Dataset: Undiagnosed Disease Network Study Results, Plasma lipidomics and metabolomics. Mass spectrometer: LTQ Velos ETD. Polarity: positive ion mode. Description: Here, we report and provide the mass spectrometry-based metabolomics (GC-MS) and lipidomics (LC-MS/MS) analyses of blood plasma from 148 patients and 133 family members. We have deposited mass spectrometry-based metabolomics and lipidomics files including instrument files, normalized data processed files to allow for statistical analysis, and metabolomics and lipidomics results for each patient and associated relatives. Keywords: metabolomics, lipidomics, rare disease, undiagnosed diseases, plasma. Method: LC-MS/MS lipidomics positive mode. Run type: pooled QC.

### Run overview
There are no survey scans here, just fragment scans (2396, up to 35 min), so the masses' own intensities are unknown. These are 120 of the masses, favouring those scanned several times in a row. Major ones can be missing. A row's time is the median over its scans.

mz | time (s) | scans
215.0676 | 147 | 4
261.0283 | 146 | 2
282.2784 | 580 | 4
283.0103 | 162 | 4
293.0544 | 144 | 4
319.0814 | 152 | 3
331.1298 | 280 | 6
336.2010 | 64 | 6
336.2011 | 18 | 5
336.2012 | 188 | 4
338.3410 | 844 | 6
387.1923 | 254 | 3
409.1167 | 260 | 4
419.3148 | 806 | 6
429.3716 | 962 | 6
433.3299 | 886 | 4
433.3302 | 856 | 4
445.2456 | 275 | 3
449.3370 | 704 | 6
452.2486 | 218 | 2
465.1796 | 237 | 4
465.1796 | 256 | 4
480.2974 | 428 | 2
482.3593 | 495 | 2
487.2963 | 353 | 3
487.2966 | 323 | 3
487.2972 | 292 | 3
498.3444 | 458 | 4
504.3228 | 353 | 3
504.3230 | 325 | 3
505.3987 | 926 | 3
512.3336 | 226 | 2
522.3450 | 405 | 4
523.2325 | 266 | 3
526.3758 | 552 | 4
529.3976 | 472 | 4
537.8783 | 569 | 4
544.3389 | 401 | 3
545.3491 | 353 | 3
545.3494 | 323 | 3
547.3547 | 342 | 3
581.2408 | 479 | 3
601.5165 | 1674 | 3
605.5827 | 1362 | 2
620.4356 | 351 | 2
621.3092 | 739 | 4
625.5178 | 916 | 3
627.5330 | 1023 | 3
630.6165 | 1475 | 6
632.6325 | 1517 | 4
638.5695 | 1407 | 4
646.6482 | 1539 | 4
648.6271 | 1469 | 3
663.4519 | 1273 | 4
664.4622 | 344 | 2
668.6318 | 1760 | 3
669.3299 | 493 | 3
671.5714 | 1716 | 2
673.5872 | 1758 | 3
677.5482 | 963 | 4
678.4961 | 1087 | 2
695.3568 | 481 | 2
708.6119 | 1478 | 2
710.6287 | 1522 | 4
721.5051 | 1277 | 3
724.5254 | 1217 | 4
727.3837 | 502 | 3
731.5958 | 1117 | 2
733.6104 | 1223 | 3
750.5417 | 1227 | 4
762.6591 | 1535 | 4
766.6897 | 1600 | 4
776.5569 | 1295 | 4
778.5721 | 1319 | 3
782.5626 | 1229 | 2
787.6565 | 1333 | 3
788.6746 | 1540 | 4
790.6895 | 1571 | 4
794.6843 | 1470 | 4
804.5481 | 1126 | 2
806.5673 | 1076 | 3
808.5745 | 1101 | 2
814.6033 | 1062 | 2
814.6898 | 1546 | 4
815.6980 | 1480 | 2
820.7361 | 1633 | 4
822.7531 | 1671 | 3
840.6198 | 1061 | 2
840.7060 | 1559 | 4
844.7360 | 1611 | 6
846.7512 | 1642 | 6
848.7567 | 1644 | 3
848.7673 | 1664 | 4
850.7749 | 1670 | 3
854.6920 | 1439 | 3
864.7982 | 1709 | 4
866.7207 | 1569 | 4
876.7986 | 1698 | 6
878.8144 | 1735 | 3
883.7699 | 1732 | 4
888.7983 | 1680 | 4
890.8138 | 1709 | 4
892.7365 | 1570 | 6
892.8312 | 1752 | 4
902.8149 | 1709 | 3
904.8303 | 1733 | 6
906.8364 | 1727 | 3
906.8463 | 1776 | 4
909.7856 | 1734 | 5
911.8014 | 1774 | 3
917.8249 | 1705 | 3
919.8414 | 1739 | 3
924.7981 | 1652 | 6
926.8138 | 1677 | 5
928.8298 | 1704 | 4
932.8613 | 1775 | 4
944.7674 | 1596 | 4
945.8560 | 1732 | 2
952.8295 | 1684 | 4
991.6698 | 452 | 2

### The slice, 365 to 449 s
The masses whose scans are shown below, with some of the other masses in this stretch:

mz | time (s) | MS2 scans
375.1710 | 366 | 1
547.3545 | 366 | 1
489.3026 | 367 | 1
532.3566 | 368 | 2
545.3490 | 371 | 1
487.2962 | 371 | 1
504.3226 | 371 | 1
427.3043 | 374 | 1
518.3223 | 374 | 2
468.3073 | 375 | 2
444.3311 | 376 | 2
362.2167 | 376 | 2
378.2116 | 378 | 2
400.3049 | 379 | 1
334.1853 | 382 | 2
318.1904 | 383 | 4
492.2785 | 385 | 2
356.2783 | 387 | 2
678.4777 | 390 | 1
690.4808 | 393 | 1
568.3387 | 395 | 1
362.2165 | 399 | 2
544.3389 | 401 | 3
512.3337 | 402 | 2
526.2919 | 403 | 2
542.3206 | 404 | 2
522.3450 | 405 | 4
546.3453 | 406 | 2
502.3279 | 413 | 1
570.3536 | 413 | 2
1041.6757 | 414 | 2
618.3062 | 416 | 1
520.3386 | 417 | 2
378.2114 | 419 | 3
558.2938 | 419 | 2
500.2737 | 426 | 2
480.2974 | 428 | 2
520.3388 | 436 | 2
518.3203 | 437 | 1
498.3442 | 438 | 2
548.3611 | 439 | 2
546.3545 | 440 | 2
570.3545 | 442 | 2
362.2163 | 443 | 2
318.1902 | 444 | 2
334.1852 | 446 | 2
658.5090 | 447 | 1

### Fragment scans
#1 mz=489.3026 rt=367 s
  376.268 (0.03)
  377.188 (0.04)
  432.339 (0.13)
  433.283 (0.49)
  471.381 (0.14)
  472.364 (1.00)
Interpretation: Tentative composition C29H44O4P+. The selected precursor is its M+2 isotope peak.

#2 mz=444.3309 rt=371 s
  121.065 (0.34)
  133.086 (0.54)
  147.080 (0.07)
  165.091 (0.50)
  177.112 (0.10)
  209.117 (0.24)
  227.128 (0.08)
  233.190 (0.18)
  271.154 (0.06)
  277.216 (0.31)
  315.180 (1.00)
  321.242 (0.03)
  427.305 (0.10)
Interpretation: [M+NH4]+ of C24H42O6, probably CC(C)(C)CC(C)(C)c1ccc(OCCOCCOCCOCCOCCO)cc1. (p = 0.71).
Assigned peaks: 121.065 C8H9O+; 147.080 C10H11O+; 165.091 C10H13O2+; 209.117 C12H17O3+; 227.128 C12H19O4+; 233.190 C16H25O+ from *CCOc1ccc(C(C)(C)CC(C)(C)C)cc1; 271.154 C14H23O5+ (C10H23NO lost); 315.180 C16H27O6+ from *c1ccc(OCCOCCOCCOCCOCCO)cc1; 427.305 C24H43O6+ (NH3 lost)
Chance of each structure for C24H42O6 [M+NH4]+: 0.71 CC(C)(C)CC(C)(C)c1ccc(OCCOCCOCCOCCOCCO)cc1; 0.04 CCCCCC(C)(C)c1ccc(OCCOCCOCCOCCOCCO)cc1; 0.25 none of these

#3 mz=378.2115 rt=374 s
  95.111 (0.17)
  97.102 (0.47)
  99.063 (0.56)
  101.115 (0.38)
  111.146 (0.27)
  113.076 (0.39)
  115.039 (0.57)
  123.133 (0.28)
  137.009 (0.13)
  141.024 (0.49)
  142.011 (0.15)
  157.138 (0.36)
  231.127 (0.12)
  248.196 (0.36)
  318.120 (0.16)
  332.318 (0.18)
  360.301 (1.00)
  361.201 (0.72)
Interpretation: Fragments with one fitting formula: 115.039 C5H7O3+. Formula: undetermined. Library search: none.

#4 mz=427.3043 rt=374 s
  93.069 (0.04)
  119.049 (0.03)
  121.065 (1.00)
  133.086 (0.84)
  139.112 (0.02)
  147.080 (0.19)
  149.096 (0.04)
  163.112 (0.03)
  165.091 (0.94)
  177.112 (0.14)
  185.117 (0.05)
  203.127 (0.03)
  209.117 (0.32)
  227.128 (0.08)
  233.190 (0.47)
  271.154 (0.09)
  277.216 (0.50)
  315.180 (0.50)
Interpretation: Comes out with scan 2, and the two masses fit one molecule, C24H42O6, as [M+NH4]+ there and [M+H]+ here. [M+H]+ of C24H42O6; best candidate, uncertain: CC(C)(C)CC(C)(C)c1ccc(OCCOCCOCCOCCOCCO)cc1. (p = 0.69). Class: Benzene and substituted derivatives.
Assigned peaks: 93.069 C7H9+; 121.065 C8H9O+; 147.080 C10H11O+; 149.096 C10H13O+; 165.091 C10H13O2+; 185.117 C10H17O3+; 209.117 C12H17O3+; 227.128 C12H19O4+; 233.190 C16H25O+ (C8H18O5 lost); 271.154 C14H23O5+ (C10H20O lost); 277.216 C18H29O2+ (C6H14O4 lost); 315.180 C16H27O6+ (C8H16 lost)
Chance of each structure for C24H42O6 [M+H]+: 0.69 CC(C)(C)CC(C)(C)c1ccc(OCCOCCOCCOCCOCCO)cc1; 0.04 CCCCCC(C)(C)c1ccc(OCCOCCOCCOCCOCCO)cc1; 0.27 none of these

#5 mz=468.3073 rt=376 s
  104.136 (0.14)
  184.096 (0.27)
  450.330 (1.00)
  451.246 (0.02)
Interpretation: Tentative composition C22H47NO7P+. Some main peaks are unassigned, so the spectrum may be mixed.

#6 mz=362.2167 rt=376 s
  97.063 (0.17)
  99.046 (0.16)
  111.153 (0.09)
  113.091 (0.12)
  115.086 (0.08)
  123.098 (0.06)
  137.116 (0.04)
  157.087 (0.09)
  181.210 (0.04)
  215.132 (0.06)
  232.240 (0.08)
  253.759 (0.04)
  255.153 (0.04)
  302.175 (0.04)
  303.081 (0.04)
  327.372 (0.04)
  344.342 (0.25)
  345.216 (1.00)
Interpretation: Composition C17H32NO7+; not identified further. This scan alone may not settle the call.

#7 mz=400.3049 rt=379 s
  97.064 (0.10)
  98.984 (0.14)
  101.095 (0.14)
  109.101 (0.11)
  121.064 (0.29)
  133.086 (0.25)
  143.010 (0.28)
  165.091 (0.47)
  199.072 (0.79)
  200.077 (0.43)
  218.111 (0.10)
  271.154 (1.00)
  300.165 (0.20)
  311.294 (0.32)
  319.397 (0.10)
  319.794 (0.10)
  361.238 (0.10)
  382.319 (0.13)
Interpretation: [M+NH4]+ of C22H38O5; best candidate, uncertain: Triton X-45(n=4), CC(C)(C)CC(C)(C)c1ccc(OCCOCCOCCOCCO)cc1. (p = 0.70). Class: Benzene and substituted derivatives.
Assigned peaks: 97.064 C6H9O+; 101.095 C6H13O+; 109.101 C8H13+; 121.064 C8H9O+; 165.091 C10H13O2+; 271.154 C14H23O5+ (C8H19N lost); 311.294 C20H39O2+ (C2H3NO3 lost)
Chance of each structure for C22H38O5 [M+NH4]+: 0.70 Triton X-45(n=4), CC(C)(C)CC(C)(C)c1ccc(OCCOCCOCCOCCO)cc1; 0.30 none of these

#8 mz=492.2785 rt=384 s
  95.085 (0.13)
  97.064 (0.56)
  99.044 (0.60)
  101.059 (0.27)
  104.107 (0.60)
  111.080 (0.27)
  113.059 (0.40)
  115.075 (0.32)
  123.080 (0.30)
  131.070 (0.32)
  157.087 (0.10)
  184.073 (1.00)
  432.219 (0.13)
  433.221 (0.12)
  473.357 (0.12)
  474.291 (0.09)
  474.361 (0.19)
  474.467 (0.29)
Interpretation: Fragments with one fitting formula: 131.070 C6H11O3+, 123.080 C8H11O+, 115.075 C6H11O2+, 111.080 C7H11O+, 104.107 C5H14NO+, 101.059 C5H9O2+, 95.085 C7H11+. Commonly read as 104.107 (choline), though other structures fit. Formula: undetermined. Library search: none.

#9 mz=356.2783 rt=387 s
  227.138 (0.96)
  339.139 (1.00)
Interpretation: Composition C20H38NO4+; not identified further. This scan alone may not settle the call. Some main peaks are unassigned, so the spectrum may be mixed.

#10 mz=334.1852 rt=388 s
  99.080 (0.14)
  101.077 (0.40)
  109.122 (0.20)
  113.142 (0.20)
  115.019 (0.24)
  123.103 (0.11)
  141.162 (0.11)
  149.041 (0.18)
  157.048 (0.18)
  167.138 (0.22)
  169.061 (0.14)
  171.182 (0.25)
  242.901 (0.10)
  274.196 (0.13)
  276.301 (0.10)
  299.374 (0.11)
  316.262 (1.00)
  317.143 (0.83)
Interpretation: Composition C15H28NO7+; not identified further. This scan alone may not settle the call.

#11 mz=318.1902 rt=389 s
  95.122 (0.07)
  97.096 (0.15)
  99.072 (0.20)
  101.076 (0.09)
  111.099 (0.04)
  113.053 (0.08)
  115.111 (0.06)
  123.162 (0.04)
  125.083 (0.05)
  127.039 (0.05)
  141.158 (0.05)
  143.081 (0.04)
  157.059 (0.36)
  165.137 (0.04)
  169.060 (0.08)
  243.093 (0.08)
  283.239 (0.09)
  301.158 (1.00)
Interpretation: Composition C15H28NO6+; not identified further. This scan alone may not settle the call. Some main peaks are unassigned, so the spectrum may be mixed.

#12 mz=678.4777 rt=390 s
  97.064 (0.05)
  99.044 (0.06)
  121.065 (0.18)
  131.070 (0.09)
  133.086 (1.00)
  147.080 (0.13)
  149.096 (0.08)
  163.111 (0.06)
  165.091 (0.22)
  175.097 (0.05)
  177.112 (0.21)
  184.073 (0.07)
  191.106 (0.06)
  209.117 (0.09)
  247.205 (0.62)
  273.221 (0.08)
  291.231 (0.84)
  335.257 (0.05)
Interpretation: [M+NH4]+ of C35H64O11; a weak lead is CCCCCCCCCc1ccc(OCCOCCOCCOCCOCCOCCOCCOCCOCCOCCO)cc1 or something close to it. (p = 0.53). Class: Phenol ethers.
Assigned peaks: 97.064 C6H9O+; 99.044 C5H7O2+; 121.065 C8H9O+; 131.070 C6H11O3+; 133.086 C6H13O3+; 147.080 C10H11O+; 149.096 C10H13O+; 163.111 C11H15O+; 165.091 C10H13O2+; 175.097 C8H15O4+; 177.112 C8H17O4+; 191.106 C12H15O2+; 209.117 C12H17O3+; 247.205 C17H27O+; 273.221 C19H29O+; 291.231 C19H31O2+; 335.257 C21H35O3+
Chance of each structure for C35H64O11 [M+NH4]+: 0.34 CCCCCCCCCc1ccc(OCCOCCOCCOCCOCCOCCOCCOCCOCCOCCO)cc1; 0.06 CC(C)CC(C)CC(C)c1ccc(OCCOCCOCCOCCOCCOCCOCCOCCOCCOCCO)cc1; 0.06 CCC(C)CCC(CC)c1ccc(OCCOCCOCCOCCOCCOCCOCCOCCOCCOCCO)cc1; 0.04 CCCCCCC(C)(C)c1ccc(OCCOCCOCCOCCOCCOCCOCCOCCOCCOCCO)cc1; 0.03 CC(C)CCCCCCc1ccc(OCCOCCOCCOCCOCCOCCOCCOCCOCCOCCO)cc1; 0.47 none of these

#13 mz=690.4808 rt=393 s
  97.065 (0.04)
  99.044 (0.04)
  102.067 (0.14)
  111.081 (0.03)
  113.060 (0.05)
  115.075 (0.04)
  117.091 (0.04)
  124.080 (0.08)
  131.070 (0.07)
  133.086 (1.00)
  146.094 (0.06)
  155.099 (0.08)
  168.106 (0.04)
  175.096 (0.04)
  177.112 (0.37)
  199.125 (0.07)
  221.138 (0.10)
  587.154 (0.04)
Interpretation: Fragments with one fitting formula: 133.086 C6H13O3+, 131.070 C6H11O3+, 113.060 C6H9O2+. Commonly read as 133.086 (polyethylene glycol unit), though other structures fit. Formula: undetermined. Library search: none.

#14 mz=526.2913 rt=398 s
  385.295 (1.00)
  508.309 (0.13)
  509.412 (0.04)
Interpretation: Composition C30H36N7O2+; not identified further. This scan alone may not settle the call. Some main peaks are unassigned, so the spectrum may be mixed.

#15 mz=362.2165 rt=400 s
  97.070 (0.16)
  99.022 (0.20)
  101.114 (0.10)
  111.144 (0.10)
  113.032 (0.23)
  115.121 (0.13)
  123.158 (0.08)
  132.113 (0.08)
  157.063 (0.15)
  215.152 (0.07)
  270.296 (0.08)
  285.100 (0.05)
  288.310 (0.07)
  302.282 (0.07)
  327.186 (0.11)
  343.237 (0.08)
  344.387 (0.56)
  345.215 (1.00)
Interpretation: Composition C17H32NO7+; not identified further. This scan alone may not settle the call.

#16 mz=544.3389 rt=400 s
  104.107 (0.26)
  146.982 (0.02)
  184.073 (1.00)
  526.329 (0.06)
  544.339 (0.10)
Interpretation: Likely the lipid LPC 20:4 (C28H50NO7P, [M+H]+). (p = 0.74).
Assigned peaks: 104.107 C5H14NO+; 184.073 C5H15NO4P+; 526.329 C28H49NO6P+ (H2O lost); 544.339 C28H51NO7P+ precursor

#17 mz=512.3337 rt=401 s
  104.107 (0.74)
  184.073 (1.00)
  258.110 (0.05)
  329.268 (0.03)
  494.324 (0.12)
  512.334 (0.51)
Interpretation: Tentatively the lipid LPC 16:0;O (C24H50NO8P, [M+H]+). (p = 0.97).
Assigned peaks: 104.107 C5H14NO+; 184.073 C5H15NO4P+; 258.110 C8H21NO6P+; 494.324 C24H49NO7P+ (H2O lost); 512.334 C24H51NO8P+ precursor

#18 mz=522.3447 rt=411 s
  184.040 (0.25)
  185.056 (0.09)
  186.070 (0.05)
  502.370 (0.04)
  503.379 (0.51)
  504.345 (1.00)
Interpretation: Composition C26H51NO7P+; not identified further. The selected precursor is its M+2 isotope peak.

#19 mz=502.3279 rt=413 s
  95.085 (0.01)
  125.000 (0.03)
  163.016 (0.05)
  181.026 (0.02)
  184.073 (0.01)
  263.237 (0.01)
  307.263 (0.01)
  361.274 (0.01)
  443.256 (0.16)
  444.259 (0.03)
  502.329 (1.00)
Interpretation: Tentative composition C26H49NO6P+. (p = 0.88).
Assigned peaks: 125.000 C2H6O4P+; 163.016 C5H8O4P+; 181.026 C5H10O5P+; 184.073 C5H15NO4P+; 361.274 C23H37O3+; 443.256 C23H40O6P+ (C3H9N lost); 502.329 C26H49NO6P+ precursor

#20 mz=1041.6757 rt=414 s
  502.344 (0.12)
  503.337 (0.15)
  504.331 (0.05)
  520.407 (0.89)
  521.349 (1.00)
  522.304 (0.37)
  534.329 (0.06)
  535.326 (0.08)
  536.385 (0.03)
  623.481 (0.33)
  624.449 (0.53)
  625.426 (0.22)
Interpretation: Tentative composition C52H101N2O14P2+. The selected precursor is its M+2 isotope peak.

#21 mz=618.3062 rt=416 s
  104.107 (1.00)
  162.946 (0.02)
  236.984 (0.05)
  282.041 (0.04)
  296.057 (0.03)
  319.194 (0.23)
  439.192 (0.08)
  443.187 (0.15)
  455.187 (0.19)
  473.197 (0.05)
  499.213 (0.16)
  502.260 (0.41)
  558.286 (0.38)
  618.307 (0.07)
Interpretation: Mass differences fit C2H4O2 to 558.286. Fragments with one fitting formula: 104.107 C5H14NO+. Commonly read as 104.107 (choline), though other structures fit. Formula: undetermined. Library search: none.

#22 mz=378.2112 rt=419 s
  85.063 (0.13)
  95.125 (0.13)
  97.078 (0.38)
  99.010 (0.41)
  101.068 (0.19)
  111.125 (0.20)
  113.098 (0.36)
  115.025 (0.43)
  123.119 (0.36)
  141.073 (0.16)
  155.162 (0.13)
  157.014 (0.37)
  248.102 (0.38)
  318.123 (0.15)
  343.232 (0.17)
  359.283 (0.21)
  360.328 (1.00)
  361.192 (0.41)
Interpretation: Tentative composition C17H32NO8+. This scan alone may not settle the call.

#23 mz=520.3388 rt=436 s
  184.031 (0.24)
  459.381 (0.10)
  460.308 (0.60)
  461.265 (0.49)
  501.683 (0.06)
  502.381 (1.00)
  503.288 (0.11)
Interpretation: Tentative composition C26H51NO7P+. This scan alone may not settle the call. Some main peaks are unassigned, so the spectrum may be mixed.

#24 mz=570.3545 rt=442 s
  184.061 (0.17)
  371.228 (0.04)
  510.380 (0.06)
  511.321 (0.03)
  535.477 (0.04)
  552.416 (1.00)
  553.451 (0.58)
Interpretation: Composition C30H53NO7P+; not identified further. This scan alone may not settle the call. Some main peaks are unassigned, so the spectrum may be mixed.

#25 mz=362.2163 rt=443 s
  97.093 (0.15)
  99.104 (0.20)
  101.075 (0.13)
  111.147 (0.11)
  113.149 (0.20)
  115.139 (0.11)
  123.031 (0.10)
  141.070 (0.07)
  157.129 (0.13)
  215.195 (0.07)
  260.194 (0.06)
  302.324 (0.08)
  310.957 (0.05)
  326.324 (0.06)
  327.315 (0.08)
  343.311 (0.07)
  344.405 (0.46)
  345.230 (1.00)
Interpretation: Composition C17H32NO7+; not identified further. This scan alone may not settle the call.

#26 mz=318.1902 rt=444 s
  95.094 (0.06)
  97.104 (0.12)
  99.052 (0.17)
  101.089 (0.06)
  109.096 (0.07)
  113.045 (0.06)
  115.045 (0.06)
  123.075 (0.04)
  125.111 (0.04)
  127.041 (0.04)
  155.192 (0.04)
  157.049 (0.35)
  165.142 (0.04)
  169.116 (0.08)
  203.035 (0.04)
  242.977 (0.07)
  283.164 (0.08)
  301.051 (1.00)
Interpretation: Composition C15H28NO6+; not identified further. This scan alone may not settle the call.

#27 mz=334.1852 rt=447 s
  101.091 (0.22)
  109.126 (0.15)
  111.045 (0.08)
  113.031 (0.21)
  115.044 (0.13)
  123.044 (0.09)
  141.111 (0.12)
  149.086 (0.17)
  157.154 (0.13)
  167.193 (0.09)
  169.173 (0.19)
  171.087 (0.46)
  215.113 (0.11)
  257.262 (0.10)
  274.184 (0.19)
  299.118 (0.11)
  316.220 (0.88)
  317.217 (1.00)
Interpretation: Composition C15H28NO7+; not identified further. This scan alone may not settle the call.

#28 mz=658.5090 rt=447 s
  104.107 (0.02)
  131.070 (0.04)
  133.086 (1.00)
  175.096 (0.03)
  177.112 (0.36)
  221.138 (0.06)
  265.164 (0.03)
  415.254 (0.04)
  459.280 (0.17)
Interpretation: Ion C33H72NO11+, likely [M+NH4]+ of C33H68O11; structure open. (p = 0.88).
Assigned peaks: 131.070 C6H11O3+; 133.086 C6H13O3+; 177.112 C8H17O4+; 221.138 C10H21O5+; 459.280 C20H43O11+ (C13H29N lost)
Chance of each structure for C33H68O11 [M+NH4]+: 0.13 CCCCCCCCCCCC(C)OCCOCCOCCOCCOCCOCCOCCOCCOCCOCCO; 0.11 C13-Alcohol-10-ethoxylate, CCCCCCCCCCCCCOCCOCCOCCOCCOCCOCCOCCOCCOCCOCCO; 0.76 none of these

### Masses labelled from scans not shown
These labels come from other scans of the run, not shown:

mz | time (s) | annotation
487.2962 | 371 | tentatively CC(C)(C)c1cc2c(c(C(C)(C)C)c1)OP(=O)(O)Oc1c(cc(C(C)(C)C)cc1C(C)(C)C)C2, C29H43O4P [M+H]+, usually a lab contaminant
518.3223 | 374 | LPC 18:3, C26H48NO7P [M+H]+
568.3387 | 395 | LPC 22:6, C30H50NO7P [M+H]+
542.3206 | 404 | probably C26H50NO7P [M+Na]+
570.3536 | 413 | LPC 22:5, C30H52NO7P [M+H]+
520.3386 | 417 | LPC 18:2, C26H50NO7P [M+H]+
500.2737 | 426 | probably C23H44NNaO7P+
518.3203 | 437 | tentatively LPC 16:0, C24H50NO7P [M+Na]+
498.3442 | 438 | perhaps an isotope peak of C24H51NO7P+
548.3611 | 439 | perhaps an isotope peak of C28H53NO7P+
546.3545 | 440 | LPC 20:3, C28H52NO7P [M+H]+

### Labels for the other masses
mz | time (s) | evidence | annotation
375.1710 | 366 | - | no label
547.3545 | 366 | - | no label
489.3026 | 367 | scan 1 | perhaps an isotope peak of C29H44O4P+
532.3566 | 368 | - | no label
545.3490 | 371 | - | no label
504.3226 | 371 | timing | probably [M+NH4]+ of the molecule that gives 487.2962 (C29H43O4P), usually a lab contaminant
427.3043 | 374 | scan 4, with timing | probably [M+H]+ of the molecule that gives 444.3311 (likely CC(C)(C)CC(C)(C)c1ccc(OCCOCCOCCOCCOCCO)cc1), usually a lab contaminant
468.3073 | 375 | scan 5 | tentatively C22H47NO7P+ (the spectrum may be mixed)
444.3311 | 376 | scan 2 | likely CC(C)(C)CC(C)(C)c1ccc(OCCOCCOCCOCCOCCO)cc1, C24H42O6 [M+NH4]+, usually a lab contaminant
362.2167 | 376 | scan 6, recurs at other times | probably C17H32NO7+ (perhaps background, or a peak's tail)
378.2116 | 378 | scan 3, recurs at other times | no label (perhaps background, or a peak's tail)
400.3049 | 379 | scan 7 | tentatively Triton X-45(n=4), C22H38O5 [M+NH4]+, usually a lab contaminant
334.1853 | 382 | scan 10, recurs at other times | probably C15H28NO7+ (perhaps background, or a peak's tail)
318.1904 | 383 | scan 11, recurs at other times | probably C15H28NO6+ (the spectrum may be mixed) (perhaps background, or a peak's tail)
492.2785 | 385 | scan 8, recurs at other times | no label (perhaps background, or a peak's tail)
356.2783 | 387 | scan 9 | probably C20H38NO4+ (the spectrum may be mixed)
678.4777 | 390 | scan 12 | tentatively CCCCCCCCCc1ccc(OCCOCCOCCOCCOCCOCCOCCOCCOCCOCCO)cc1 or an isomer, C35H64O11 [M+NH4]+, usually a lab contaminant
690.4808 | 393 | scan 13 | no label
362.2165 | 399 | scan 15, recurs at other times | probably C17H32NO7+ (perhaps background, or a peak's tail)
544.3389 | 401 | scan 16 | likely LPC 20:4, C28H50NO7P [M+H]+
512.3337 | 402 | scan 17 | tentatively LPC 16:0;O, C24H50NO8P [M+H]+
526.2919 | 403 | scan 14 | probably C30H36N7O2+ (the spectrum may be mixed)
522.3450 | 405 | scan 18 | perhaps an isotope peak of C26H51NO7P+
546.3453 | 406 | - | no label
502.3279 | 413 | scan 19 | tentatively C26H49NO6P+
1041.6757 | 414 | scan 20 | perhaps an isotope peak of C52H101N2O14P2+
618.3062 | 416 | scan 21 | no label
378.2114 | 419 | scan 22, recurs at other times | tentatively C17H32NO8+ (perhaps background, or a peak's tail)
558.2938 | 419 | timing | probably [M+K]+ of the molecule that gives 520.3386 (LPC 18:2)
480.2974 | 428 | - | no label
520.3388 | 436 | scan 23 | tentatively C26H51NO7P+ (the spectrum may be mixed)
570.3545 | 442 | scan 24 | probably C30H53NO7P+ (the spectrum may be mixed)
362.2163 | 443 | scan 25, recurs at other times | probably C17H32NO7+ (perhaps background, or a peak's tail)
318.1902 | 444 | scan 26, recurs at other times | probably C15H28NO6+ (perhaps background, or a peak's tail)
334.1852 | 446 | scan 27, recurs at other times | probably C15H28NO7+ (perhaps background, or a peak's tail)
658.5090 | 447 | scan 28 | probably C33H68O11 [M+NH4]+

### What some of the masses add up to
- At 371 s, 2 masses probably come from one molecule, tentatively CC(C)(C)c1cc2c(c(C(C)(C)C)c1)OP(=O)(O)Oc1c(cc(C(C)(C)C)cc1C(C)(C)C)C2 (C29H43O4P), usually a lab contaminant: 487.2962 [M+H]+ and 504.3226 [M+NH4]+.
- At 376 s, 2 masses probably come from one molecule, likely CC(C)(C)CC(C)(C)c1ccc(OCCOCCOCCOCCOCCO)cc1 (C24H42O6), usually a lab contaminant: 444.3311 [M+NH4]+ and 427.3043 [M+H]+.
- At 417 s, 2 masses probably come from one molecule, LPC 18:2 (C26H50NO7P): 520.3386 [M+H]+ and 558.2938 [M+K]+.